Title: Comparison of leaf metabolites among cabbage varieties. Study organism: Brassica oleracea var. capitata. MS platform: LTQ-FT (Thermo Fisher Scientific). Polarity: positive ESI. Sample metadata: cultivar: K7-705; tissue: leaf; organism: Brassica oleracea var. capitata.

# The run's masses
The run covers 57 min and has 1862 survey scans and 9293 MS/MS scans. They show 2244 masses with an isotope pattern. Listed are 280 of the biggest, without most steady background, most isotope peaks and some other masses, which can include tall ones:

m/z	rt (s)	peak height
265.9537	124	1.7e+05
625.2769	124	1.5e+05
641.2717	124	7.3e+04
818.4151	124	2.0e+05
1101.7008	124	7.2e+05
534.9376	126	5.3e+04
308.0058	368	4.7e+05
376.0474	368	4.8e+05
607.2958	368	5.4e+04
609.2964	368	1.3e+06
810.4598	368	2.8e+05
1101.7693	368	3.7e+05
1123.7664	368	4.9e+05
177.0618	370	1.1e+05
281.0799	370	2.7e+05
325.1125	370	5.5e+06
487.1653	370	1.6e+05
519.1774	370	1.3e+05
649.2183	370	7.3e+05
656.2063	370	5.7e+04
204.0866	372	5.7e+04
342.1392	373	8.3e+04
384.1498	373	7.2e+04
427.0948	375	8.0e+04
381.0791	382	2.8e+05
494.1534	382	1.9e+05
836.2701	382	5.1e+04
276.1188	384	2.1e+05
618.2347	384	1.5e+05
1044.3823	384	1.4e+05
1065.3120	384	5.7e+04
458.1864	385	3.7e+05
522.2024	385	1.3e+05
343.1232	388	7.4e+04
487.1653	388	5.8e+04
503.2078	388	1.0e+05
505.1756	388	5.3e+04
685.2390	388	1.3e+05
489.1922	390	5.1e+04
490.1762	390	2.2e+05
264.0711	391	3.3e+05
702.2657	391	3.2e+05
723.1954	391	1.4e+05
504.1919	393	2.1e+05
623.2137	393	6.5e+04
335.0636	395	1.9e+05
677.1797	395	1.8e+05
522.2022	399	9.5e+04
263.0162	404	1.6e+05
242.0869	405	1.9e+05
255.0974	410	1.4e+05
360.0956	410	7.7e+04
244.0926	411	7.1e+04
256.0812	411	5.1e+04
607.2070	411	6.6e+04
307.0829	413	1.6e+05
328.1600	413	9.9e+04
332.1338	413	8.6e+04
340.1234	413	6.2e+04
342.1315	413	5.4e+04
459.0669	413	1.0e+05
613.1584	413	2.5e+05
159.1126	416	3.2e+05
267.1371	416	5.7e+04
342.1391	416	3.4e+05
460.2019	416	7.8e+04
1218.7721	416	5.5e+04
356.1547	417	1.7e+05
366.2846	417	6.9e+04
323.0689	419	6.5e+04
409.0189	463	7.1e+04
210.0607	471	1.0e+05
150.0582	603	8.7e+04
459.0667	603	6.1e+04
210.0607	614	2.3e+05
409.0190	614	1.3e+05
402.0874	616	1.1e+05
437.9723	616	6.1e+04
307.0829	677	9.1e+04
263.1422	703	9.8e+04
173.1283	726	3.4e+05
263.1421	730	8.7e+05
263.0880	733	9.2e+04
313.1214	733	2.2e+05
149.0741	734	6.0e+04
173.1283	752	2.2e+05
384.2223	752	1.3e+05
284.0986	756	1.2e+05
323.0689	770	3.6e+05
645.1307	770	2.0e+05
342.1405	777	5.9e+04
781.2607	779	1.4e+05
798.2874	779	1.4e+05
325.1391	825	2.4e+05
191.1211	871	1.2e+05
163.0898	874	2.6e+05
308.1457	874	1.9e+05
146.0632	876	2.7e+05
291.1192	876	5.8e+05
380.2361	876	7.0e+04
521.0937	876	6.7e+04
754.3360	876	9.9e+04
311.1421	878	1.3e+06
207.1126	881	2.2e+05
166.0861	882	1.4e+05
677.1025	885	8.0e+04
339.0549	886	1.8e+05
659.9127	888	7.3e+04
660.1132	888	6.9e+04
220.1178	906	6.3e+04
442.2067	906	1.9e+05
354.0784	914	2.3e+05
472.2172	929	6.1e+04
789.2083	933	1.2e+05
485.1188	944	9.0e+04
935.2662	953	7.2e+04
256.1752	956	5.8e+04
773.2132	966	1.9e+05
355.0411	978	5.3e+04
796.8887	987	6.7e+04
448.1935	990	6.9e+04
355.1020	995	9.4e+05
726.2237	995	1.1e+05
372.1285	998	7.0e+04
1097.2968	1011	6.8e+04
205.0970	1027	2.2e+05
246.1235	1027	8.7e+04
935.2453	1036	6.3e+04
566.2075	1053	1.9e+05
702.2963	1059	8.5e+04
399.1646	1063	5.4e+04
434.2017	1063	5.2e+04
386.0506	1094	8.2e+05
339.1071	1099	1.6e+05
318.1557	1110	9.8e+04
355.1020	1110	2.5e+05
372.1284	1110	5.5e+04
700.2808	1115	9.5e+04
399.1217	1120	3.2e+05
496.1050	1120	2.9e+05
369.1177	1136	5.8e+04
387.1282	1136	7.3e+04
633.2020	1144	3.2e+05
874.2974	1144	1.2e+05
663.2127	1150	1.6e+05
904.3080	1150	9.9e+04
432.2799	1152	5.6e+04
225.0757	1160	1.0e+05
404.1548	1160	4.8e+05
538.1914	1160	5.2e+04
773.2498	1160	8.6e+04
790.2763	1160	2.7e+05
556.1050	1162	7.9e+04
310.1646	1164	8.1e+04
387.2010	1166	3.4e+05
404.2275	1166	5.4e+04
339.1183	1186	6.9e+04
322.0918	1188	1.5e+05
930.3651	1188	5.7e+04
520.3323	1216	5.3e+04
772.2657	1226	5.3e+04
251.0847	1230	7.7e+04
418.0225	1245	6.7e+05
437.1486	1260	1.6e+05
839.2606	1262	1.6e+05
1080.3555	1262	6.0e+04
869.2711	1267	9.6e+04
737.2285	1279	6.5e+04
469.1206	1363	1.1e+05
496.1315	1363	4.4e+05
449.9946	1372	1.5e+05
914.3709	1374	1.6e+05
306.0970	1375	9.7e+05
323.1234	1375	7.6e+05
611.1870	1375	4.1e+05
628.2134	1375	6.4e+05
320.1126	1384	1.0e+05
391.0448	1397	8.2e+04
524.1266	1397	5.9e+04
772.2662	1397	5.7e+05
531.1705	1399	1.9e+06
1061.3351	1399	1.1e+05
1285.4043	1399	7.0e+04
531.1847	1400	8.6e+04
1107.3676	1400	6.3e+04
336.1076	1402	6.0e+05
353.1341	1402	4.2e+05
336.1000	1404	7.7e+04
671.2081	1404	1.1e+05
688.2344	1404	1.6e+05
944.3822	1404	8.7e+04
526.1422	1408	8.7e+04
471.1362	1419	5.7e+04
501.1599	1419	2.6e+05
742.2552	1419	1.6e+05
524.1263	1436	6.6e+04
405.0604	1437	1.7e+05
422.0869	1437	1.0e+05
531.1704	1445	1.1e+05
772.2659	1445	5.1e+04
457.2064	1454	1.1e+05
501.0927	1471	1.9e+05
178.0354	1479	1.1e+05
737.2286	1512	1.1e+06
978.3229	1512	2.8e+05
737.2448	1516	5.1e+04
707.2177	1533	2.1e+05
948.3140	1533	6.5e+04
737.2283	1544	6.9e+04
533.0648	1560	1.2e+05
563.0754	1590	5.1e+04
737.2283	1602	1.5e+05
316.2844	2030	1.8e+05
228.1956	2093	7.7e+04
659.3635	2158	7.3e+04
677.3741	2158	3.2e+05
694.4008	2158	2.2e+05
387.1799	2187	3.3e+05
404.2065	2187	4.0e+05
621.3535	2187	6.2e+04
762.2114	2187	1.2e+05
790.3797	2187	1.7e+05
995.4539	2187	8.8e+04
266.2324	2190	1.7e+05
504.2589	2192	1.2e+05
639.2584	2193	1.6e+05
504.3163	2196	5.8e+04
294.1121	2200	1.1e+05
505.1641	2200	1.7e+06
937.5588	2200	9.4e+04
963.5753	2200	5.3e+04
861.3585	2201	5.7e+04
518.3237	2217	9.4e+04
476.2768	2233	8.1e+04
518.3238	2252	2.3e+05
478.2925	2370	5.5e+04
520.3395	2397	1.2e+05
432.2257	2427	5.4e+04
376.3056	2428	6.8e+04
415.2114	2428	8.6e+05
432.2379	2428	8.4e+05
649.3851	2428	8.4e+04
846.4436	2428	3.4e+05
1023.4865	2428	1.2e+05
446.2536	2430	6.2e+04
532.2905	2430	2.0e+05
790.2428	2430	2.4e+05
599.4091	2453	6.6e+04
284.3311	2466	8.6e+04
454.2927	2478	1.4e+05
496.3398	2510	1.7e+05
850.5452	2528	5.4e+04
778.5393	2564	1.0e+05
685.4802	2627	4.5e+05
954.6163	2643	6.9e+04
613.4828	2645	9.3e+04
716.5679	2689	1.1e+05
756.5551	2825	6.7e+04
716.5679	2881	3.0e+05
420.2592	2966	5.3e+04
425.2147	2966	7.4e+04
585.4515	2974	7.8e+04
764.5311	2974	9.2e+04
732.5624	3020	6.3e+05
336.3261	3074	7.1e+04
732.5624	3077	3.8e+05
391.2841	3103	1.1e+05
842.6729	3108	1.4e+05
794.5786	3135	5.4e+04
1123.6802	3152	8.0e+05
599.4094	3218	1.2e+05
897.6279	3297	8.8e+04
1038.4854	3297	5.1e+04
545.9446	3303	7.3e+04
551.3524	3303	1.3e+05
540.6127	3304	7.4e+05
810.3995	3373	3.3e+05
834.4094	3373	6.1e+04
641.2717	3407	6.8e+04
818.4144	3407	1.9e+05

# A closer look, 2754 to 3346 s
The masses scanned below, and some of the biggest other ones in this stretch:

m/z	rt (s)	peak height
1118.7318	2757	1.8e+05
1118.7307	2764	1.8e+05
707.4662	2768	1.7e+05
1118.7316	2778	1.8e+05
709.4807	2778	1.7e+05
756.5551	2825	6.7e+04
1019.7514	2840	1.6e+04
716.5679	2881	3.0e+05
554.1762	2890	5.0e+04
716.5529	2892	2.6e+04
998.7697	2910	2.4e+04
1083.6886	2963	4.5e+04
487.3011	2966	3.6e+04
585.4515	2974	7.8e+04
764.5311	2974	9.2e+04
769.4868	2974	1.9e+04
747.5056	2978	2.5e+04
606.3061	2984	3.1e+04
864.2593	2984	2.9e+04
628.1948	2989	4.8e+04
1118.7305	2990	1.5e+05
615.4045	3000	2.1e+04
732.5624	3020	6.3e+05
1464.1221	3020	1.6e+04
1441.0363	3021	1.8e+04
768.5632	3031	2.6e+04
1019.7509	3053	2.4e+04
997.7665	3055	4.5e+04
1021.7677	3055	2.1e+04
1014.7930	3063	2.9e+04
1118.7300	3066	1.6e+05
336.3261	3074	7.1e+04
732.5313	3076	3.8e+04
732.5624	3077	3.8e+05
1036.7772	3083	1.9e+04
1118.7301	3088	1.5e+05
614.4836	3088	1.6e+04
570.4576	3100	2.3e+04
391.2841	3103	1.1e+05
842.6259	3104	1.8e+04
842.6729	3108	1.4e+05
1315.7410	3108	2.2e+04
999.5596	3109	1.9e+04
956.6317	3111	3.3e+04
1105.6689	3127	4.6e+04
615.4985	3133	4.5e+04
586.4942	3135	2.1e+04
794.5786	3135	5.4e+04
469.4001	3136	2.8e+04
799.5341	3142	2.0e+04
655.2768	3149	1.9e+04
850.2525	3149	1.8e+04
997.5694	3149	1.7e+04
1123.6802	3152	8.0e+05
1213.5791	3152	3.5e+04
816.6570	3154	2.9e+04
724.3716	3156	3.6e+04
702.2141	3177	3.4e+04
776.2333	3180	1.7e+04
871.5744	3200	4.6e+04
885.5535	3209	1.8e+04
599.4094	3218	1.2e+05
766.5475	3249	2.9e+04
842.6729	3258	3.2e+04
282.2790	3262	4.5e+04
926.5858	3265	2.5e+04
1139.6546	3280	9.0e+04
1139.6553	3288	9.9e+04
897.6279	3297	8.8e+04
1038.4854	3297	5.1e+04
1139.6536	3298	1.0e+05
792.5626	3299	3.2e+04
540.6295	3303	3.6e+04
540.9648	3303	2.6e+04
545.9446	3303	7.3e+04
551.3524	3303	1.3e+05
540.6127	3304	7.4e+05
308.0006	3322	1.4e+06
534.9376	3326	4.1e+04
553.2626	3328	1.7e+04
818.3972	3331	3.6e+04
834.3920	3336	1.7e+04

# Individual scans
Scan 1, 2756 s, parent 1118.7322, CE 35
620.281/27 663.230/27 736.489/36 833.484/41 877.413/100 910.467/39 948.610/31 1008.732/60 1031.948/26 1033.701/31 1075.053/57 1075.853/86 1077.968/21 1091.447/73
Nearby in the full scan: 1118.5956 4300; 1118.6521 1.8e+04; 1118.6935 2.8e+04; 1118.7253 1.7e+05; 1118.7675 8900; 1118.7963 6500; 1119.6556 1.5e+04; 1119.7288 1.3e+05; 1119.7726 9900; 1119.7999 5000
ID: Best ion formula, uncertain: C60H96N9O11+. This ion alone may not settle the call. Some main peaks are unassigned, so the spectrum may be mixed.

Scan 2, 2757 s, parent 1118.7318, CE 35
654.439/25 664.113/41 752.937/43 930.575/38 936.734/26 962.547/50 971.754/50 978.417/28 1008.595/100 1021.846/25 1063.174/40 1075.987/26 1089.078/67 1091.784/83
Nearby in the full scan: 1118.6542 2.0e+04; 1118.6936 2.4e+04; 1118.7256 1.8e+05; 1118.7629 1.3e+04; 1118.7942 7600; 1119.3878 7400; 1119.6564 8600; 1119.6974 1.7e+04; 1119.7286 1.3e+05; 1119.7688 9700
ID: Best ion formula, uncertain: C60H96N9O11+. This ion alone may not settle the call. Some main peaks are unassigned, so the spectrum may be mixed.

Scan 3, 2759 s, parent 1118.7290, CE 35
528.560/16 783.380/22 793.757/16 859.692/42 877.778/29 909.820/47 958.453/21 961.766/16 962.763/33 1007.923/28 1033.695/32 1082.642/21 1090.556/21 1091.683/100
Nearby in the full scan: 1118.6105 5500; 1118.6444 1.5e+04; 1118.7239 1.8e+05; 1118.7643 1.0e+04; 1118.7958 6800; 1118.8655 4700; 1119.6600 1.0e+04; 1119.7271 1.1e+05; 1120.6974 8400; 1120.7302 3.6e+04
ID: Best ion formula, uncertain: C60H96N9O11+. This ion alone may not settle the call. Some main peaks are unassigned, so the spectrum may be mixed.

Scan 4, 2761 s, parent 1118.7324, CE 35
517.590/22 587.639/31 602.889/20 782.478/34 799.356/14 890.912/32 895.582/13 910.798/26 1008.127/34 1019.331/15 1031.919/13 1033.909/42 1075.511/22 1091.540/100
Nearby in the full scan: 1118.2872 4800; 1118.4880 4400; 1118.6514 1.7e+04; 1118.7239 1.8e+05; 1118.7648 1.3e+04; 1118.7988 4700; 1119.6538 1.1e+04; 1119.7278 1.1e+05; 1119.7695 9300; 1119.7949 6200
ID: Best ion formula, uncertain: C60H96N9O11+. This ion alone may not settle the call. Some main peaks are unassigned, so the spectrum may be mixed.

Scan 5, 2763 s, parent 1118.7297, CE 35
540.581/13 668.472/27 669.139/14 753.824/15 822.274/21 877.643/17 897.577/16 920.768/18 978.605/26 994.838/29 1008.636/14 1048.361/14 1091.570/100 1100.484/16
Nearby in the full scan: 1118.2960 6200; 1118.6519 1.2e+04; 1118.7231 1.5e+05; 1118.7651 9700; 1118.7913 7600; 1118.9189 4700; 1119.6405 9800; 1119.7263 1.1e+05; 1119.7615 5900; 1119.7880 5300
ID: Best ion formula, uncertain: C60H96N9O11+. This ion alone may not settle the call. Some main peaks are unassigned, so the spectrum may be mixed.

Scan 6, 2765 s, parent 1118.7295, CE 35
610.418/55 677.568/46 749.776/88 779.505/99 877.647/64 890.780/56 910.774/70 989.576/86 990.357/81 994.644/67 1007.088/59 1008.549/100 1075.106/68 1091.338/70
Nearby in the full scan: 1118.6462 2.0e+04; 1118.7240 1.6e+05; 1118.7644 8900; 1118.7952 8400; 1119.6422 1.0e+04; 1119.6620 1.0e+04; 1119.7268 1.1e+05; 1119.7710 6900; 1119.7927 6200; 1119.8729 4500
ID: Best ion formula, uncertain: C60H96N9O11+. This ion alone may not settle the call. Some main peaks are unassigned, so the spectrum may be mixed.

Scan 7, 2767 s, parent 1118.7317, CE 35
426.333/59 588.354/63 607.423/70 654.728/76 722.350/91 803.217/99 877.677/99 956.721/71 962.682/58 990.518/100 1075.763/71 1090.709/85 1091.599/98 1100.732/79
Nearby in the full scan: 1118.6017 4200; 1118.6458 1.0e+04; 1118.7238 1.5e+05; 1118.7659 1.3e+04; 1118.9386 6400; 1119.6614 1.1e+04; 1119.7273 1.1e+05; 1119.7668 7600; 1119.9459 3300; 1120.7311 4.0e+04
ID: Best ion formula, uncertain: C60H96N9O11+. This ion alone may not settle the call. Some main peaks are unassigned, so the spectrum may be mixed.

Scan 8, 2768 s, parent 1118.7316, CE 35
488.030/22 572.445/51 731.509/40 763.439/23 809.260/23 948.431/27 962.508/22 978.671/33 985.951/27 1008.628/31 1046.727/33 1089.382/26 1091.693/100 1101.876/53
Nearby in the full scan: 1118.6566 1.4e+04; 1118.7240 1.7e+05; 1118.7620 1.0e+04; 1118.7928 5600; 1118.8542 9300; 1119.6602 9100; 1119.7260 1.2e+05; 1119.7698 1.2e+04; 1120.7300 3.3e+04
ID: Best ion formula, uncertain: C60H96N9O11+. This ion alone may not settle the call.

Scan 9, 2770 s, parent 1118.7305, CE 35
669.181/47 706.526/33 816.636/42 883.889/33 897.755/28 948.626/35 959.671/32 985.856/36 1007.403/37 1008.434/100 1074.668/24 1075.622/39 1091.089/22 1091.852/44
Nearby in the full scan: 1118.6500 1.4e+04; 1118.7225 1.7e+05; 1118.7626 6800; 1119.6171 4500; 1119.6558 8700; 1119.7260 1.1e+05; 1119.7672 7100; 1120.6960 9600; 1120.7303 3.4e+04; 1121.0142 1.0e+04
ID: Best ion formula, uncertain: C60H96N9O11+. This ion alone may not settle the call. Some main peaks are unassigned, so the spectrum may be mixed.

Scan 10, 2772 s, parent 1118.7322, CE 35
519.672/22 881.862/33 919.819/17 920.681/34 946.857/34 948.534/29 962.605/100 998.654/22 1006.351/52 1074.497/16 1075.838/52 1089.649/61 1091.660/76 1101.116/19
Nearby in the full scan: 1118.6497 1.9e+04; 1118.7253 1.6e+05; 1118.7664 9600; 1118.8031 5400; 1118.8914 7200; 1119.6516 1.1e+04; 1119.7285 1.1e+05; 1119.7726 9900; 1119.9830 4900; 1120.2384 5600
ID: Best ion formula, uncertain: C60H96N9O11+. This ion alone may not settle the call. Some main peaks are unassigned, so the spectrum may be mixed.

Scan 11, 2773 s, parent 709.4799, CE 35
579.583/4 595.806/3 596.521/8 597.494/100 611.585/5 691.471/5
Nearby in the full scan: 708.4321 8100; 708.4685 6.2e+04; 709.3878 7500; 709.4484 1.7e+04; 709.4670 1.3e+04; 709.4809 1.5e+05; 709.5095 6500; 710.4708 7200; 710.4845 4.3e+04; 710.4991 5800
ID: Best ion formula, uncertain: C40H70O8P+. Some main peaks are unassigned, so the spectrum may be mixed.

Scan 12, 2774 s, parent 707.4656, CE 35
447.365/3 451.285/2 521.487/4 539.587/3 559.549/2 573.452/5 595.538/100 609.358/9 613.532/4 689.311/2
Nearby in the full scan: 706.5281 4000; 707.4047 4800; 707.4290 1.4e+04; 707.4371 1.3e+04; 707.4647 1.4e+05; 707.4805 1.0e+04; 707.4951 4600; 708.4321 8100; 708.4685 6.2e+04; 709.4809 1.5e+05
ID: Best ion formula, uncertain: C38H69NaO8P+. This ion alone may not settle the call. Some main peaks are unassigned, so the spectrum may be mixed.

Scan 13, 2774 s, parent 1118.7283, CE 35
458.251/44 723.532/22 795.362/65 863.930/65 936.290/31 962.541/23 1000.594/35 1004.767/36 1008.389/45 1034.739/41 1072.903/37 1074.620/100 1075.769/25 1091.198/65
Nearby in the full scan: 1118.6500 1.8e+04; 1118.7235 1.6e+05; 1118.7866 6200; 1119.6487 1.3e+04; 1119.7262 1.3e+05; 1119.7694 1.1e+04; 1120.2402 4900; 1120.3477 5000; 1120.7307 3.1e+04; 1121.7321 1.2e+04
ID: Best ion formula, uncertain: C60H96N9O11+. This ion alone may not settle the call. Some main peaks are unassigned, so the spectrum may be mixed.

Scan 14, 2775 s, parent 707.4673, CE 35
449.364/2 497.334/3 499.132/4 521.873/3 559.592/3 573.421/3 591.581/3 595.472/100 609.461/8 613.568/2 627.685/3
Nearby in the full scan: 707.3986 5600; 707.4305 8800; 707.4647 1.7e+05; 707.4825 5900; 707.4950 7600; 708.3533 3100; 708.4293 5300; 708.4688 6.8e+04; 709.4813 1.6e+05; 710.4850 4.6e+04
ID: Best ion formula, uncertain: C38H69NaO8P+. This ion alone may not settle the call.

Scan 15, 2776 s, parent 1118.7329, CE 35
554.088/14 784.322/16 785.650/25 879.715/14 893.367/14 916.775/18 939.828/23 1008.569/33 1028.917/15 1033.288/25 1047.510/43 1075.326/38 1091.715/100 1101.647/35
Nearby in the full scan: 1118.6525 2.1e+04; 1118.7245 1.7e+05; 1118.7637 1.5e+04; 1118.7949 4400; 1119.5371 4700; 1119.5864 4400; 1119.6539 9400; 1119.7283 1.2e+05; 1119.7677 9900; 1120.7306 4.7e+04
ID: Best ion formula, uncertain: C60H96N9O11+. This ion alone may not settle the call. Some main peaks are unassigned, so the spectrum may be mixed.

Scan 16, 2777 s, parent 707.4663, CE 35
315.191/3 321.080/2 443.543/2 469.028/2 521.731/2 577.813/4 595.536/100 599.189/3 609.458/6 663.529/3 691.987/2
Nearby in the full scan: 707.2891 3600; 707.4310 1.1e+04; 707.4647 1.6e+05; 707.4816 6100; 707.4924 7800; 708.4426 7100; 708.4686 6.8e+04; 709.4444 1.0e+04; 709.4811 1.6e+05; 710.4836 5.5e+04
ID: Best ion formula, uncertain: C38H69NaO8P+. This ion alone may not settle the call. Some main peaks are unassigned, so the spectrum may be mixed.

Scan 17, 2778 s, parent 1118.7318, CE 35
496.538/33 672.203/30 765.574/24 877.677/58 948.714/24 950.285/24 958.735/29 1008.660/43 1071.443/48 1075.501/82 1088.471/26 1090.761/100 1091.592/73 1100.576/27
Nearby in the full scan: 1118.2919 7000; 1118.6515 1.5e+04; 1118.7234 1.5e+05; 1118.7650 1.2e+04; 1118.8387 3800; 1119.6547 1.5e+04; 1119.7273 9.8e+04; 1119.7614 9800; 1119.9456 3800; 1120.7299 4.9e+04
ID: Best ion formula, uncertain: C60H96N9O11+. This ion alone may not settle the call. Some main peaks are unassigned, so the spectrum may be mixed.

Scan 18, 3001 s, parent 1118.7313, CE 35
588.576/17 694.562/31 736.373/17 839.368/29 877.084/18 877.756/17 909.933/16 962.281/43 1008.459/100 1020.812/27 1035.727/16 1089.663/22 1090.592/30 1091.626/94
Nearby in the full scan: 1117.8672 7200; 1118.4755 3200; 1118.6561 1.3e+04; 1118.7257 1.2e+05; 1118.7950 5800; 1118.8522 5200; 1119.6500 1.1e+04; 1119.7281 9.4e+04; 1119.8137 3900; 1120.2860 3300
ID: Best ion formula, uncertain: C60H96N9O11+. This ion alone may not settle the call. Some main peaks are unassigned, so the spectrum may be mixed.

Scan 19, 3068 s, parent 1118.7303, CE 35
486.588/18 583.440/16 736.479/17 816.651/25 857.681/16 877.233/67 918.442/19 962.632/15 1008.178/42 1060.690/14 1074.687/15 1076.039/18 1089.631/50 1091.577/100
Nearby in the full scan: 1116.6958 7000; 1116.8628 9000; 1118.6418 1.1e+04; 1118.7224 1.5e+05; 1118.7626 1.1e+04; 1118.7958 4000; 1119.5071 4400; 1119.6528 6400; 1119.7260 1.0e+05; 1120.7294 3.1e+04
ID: Best ion formula, uncertain: C60H96N9O11+. This ion alone may not settle the call. Some main peaks are unassigned, so the spectrum may be mixed.

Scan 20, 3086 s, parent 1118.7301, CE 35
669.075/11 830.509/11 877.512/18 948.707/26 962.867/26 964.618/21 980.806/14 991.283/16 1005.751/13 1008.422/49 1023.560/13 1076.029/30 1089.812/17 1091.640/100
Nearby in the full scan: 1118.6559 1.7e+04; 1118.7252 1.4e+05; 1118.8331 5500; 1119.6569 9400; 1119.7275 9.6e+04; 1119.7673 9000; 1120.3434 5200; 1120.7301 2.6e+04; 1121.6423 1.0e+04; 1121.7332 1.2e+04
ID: Best ion formula, uncertain: C60H96N9O11+. This ion alone may not settle the call. Some main peaks are unassigned, so the spectrum may be mixed.

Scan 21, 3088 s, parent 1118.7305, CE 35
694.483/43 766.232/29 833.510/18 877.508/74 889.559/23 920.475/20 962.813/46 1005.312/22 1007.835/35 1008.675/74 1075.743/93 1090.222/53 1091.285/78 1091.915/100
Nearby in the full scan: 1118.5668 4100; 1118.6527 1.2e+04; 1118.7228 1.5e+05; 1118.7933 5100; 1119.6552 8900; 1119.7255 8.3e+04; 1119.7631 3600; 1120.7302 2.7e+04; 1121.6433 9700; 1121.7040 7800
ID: Best ion formula, uncertain: C60H96N9O11+. This ion alone may not settle the call. Some main peaks are unassigned, so the spectrum may be mixed.

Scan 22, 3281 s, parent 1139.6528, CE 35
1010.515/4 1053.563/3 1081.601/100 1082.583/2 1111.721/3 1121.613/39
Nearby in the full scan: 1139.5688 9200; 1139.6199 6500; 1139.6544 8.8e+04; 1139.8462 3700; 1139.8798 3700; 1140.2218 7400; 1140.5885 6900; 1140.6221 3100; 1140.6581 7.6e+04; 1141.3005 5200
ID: [M+K]+ of C60H92N8O11; a weak lead is Aureobasidin A, CCC(C)C1NC(=O)C2CCCN2C(=O)C(Cc2ccccc2)N(C)C(=O)C(Cc2ccccc2)NC(=O)C(C(C)C)N(C)C(=O)C(C(C)CC)OC(=O)C(C(C)(C)O)N(C)C(=O)C(CC(C)C)NC(=O)C(C(C)C)N(C)C1=O or something close to it. This ion alone may not settle the call.

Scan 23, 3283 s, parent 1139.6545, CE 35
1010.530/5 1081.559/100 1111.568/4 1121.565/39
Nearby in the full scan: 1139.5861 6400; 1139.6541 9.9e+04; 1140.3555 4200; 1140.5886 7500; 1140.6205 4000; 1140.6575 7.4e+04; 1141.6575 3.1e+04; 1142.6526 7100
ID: Best ion formula, uncertain: C60H92KN8O11+. This ion alone may not settle the call. Some main peaks are unassigned, so the spectrum may be mixed.

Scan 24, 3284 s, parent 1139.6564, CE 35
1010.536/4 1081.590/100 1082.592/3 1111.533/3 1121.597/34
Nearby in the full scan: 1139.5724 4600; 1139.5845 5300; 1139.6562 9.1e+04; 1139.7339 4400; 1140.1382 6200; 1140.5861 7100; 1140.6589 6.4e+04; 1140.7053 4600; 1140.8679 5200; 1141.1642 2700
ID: [M+K]+ of C60H92N8O11; a weak lead is Aureobasidin A, CCC(C)C1NC(=O)C2CCCN2C(=O)C(Cc2ccccc2)N(C)C(=O)C(Cc2ccccc2)NC(=O)C(C(C)C)N(C)C(=O)C(C(C)CC)OC(=O)C(C(C)(C)O)N(C)C(=O)C(CC(C)C)NC(=O)C(C(C)C)N(C)C1=O or something close to it. This ion alone may not settle the call.
Peak assignments: 1081.590 C58H86KN6O11+ loss of C2H6N2

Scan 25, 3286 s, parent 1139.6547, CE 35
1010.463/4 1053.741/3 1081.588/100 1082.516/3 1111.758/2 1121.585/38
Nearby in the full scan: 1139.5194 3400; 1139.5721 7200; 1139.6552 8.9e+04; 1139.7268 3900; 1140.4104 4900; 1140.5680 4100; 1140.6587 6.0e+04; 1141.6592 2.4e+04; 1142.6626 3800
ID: [M+K]+ of C60H92N8O11; a weak lead is Aureobasidin A, CCC(C)C1NC(=O)C2CCCN2C(=O)C(Cc2ccccc2)N(C)C(=O)C(Cc2ccccc2)NC(=O)C(C(C)C)N(C)C(=O)C(C(C)CC)OC(=O)C(C(C)(C)O)N(C)C(=O)C(CC(C)C)NC(=O)C(C(C)C)N(C)C1=O or something close to it. This ion alone may not settle the call.

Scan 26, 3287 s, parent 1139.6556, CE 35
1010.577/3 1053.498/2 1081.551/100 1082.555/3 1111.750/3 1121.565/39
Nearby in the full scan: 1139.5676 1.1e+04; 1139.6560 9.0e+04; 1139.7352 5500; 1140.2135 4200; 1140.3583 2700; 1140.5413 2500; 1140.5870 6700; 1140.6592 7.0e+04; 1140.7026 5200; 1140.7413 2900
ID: Best ion formula, uncertain: C60H92KN8O11+. This ion alone may not settle the call. Some main peaks are unassigned, so the spectrum may be mixed.

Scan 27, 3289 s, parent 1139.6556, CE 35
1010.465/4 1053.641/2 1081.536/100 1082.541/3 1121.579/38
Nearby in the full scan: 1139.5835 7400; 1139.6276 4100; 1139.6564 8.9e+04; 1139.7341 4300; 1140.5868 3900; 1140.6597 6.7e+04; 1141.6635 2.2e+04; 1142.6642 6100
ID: Best ion formula, uncertain: C60H92KN8O11+. This ion alone may not settle the call. Some main peaks are unassigned, so the spectrum may be mixed.

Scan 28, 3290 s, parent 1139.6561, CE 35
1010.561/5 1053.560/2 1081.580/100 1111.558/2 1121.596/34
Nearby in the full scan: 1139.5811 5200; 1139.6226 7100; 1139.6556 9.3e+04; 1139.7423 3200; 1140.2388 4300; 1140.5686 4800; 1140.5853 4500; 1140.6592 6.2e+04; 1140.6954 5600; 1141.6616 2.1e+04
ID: [M+K]+ of C60H92N8O11; a weak lead is Aureobasidin A, CCC(C)C1NC(=O)C2CCCN2C(=O)C(Cc2ccccc2)N(C)C(=O)C(Cc2ccccc2)NC(=O)C(C(C)C)N(C)C(=O)C(C(C)CC)OC(=O)C(C(C)(C)O)N(C)C(=O)C(CC(C)C)NC(=O)C(C(C)C)N(C)C1=O or something close to it. This ion alone may not settle the call.
Peak assignments: 1081.580 C56H82KN8O11+ loss of C4H10

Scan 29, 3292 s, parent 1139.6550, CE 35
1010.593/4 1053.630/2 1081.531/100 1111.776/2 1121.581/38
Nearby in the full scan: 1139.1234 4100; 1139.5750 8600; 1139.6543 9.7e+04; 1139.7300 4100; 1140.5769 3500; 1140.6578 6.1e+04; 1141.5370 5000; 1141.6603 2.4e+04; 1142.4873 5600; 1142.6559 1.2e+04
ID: Best ion formula, uncertain: C60H92KN8O11+. This ion alone may not settle the call. Some main peaks are unassigned, so the spectrum may be mixed.

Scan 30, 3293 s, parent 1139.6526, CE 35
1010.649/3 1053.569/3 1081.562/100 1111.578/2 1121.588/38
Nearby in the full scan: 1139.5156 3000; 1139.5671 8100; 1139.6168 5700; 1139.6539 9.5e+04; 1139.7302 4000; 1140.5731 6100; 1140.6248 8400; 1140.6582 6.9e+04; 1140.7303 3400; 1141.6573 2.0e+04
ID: Best ion formula, uncertain: C60H92KN8O11+. This ion alone may not settle the call. Some main peaks are unassigned, so the spectrum may be mixed.

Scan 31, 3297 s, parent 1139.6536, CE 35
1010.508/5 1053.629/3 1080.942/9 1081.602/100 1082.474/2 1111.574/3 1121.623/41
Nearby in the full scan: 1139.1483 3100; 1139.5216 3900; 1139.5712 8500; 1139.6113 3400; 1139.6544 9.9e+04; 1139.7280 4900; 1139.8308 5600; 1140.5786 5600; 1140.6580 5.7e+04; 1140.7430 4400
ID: [M+K]+ of C60H92N8O11; a weak lead is Aureobasidin A, CCC(C)C1NC(=O)C2CCCN2C(=O)C(Cc2ccccc2)N(C)C(=O)C(Cc2ccccc2)NC(=O)C(C(C)C)N(C)C(=O)C(C(C)CC)OC(=O)C(C(C)(C)O)N(C)C(=O)C(CC(C)C)NC(=O)C(C(C)C)N(C)C1=O or something close to it. This ion alone may not settle the call.
Peak assignments: 1010.508 C52H73KN7O11+

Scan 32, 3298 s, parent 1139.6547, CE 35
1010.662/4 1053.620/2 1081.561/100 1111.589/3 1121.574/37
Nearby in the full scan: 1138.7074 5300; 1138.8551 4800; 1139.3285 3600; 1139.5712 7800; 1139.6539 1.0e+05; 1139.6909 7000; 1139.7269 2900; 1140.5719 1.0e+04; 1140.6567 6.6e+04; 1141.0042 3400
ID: Best ion formula, uncertain: C60H92KN8O11+. This ion alone may not settle the call. Some main peaks are unassigned, so the spectrum may be mixed.

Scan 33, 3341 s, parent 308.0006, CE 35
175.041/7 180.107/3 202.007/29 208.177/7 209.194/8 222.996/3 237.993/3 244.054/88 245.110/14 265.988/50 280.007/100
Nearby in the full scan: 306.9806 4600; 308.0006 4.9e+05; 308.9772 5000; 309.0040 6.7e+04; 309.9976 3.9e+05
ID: Reads as inorganic or metal-containing ion. This scan alone may not settle the call.

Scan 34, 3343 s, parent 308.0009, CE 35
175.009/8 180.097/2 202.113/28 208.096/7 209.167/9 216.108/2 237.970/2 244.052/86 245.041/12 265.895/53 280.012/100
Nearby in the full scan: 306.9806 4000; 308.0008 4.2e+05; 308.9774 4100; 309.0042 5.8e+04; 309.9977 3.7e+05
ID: Reads as inorganic or metal-containing ion. This scan alone may not settle the call.

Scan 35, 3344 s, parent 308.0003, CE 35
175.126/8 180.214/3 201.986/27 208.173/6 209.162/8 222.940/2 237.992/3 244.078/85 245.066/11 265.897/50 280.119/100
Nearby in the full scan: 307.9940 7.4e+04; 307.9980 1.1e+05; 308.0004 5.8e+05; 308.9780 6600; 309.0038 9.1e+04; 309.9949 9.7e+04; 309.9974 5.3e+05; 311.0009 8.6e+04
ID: Reads as inorganic or metal-containing ion. This scan alone may not settle the call.

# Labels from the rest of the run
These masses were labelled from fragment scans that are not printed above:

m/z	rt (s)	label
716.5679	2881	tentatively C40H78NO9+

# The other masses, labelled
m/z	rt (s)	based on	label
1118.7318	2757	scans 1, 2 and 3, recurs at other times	tentatively C60H96N9O11+ (the spectrum may be mixed) (perhaps background, or a peak's tail)
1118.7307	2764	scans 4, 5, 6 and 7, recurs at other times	tentatively C60H96N9O11+ (the spectrum may be mixed) (perhaps background, or a peak's tail)
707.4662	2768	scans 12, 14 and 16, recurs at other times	tentatively C38H69NaO8P+ (the spectrum may be mixed) (perhaps background, or a peak's tail)
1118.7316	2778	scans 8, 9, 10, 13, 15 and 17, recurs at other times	tentatively C60H96N9O11+ (perhaps background, or a peak's tail)
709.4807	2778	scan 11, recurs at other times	tentatively C40H70O8P+ (the spectrum may be mixed) (perhaps background, or a peak's tail)
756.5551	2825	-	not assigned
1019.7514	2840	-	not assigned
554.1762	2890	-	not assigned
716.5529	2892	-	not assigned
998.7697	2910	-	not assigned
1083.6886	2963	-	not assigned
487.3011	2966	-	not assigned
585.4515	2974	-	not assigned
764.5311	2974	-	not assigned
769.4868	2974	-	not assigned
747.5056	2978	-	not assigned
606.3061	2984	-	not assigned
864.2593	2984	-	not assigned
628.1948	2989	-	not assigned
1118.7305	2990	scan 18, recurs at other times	tentatively C60H96N9O11+ (the spectrum may be mixed) (perhaps background, or a peak's tail)
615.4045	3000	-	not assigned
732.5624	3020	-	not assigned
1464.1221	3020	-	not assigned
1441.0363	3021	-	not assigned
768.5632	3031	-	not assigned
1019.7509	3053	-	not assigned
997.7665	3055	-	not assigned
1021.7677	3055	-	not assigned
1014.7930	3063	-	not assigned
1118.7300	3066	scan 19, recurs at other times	tentatively C60H96N9O11+ (the spectrum may be mixed) (perhaps background, or a peak's tail)
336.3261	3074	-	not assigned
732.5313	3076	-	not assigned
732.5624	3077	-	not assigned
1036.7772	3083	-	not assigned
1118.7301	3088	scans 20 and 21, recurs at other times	tentatively C60H96N9O11+ (the spectrum may be mixed) (perhaps background, or a peak's tail)
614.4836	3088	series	likely a PEG-type polymer or detergent, in a series with steps of C2H4O
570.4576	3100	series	likely a PEG-type polymer or detergent, in a series with steps of C2H4O
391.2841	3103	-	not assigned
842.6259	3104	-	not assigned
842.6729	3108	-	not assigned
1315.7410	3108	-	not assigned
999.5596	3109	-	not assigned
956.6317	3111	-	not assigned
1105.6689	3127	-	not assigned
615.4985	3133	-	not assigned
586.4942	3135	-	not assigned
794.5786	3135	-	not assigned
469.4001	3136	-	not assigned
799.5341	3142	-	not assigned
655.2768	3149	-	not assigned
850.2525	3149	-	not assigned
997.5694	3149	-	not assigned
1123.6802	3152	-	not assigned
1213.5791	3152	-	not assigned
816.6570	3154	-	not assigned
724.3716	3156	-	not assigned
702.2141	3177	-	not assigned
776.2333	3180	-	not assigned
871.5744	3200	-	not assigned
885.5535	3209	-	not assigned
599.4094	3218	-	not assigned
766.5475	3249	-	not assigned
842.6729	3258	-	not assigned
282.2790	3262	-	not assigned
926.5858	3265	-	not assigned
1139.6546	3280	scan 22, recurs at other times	tentatively Aureobasidin A or an isomer, C60H92N8O11 [M+K]+ (perhaps background, or a peak's tail)
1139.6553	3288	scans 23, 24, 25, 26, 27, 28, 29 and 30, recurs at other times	tentatively Aureobasidin A or an isomer, C60H92N8O11 [M+K]+ (perhaps background, or a peak's tail)
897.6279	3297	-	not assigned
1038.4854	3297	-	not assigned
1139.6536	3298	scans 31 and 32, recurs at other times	tentatively Aureobasidin A or an isomer, C60H92N8O11 [M+K]+ (perhaps background, or a peak's tail)
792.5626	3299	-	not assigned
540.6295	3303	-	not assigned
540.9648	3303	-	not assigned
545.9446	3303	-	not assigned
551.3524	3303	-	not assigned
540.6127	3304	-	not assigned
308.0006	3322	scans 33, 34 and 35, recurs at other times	probably an inorganic or metal-containing ion (perhaps background, or a peak's tail)
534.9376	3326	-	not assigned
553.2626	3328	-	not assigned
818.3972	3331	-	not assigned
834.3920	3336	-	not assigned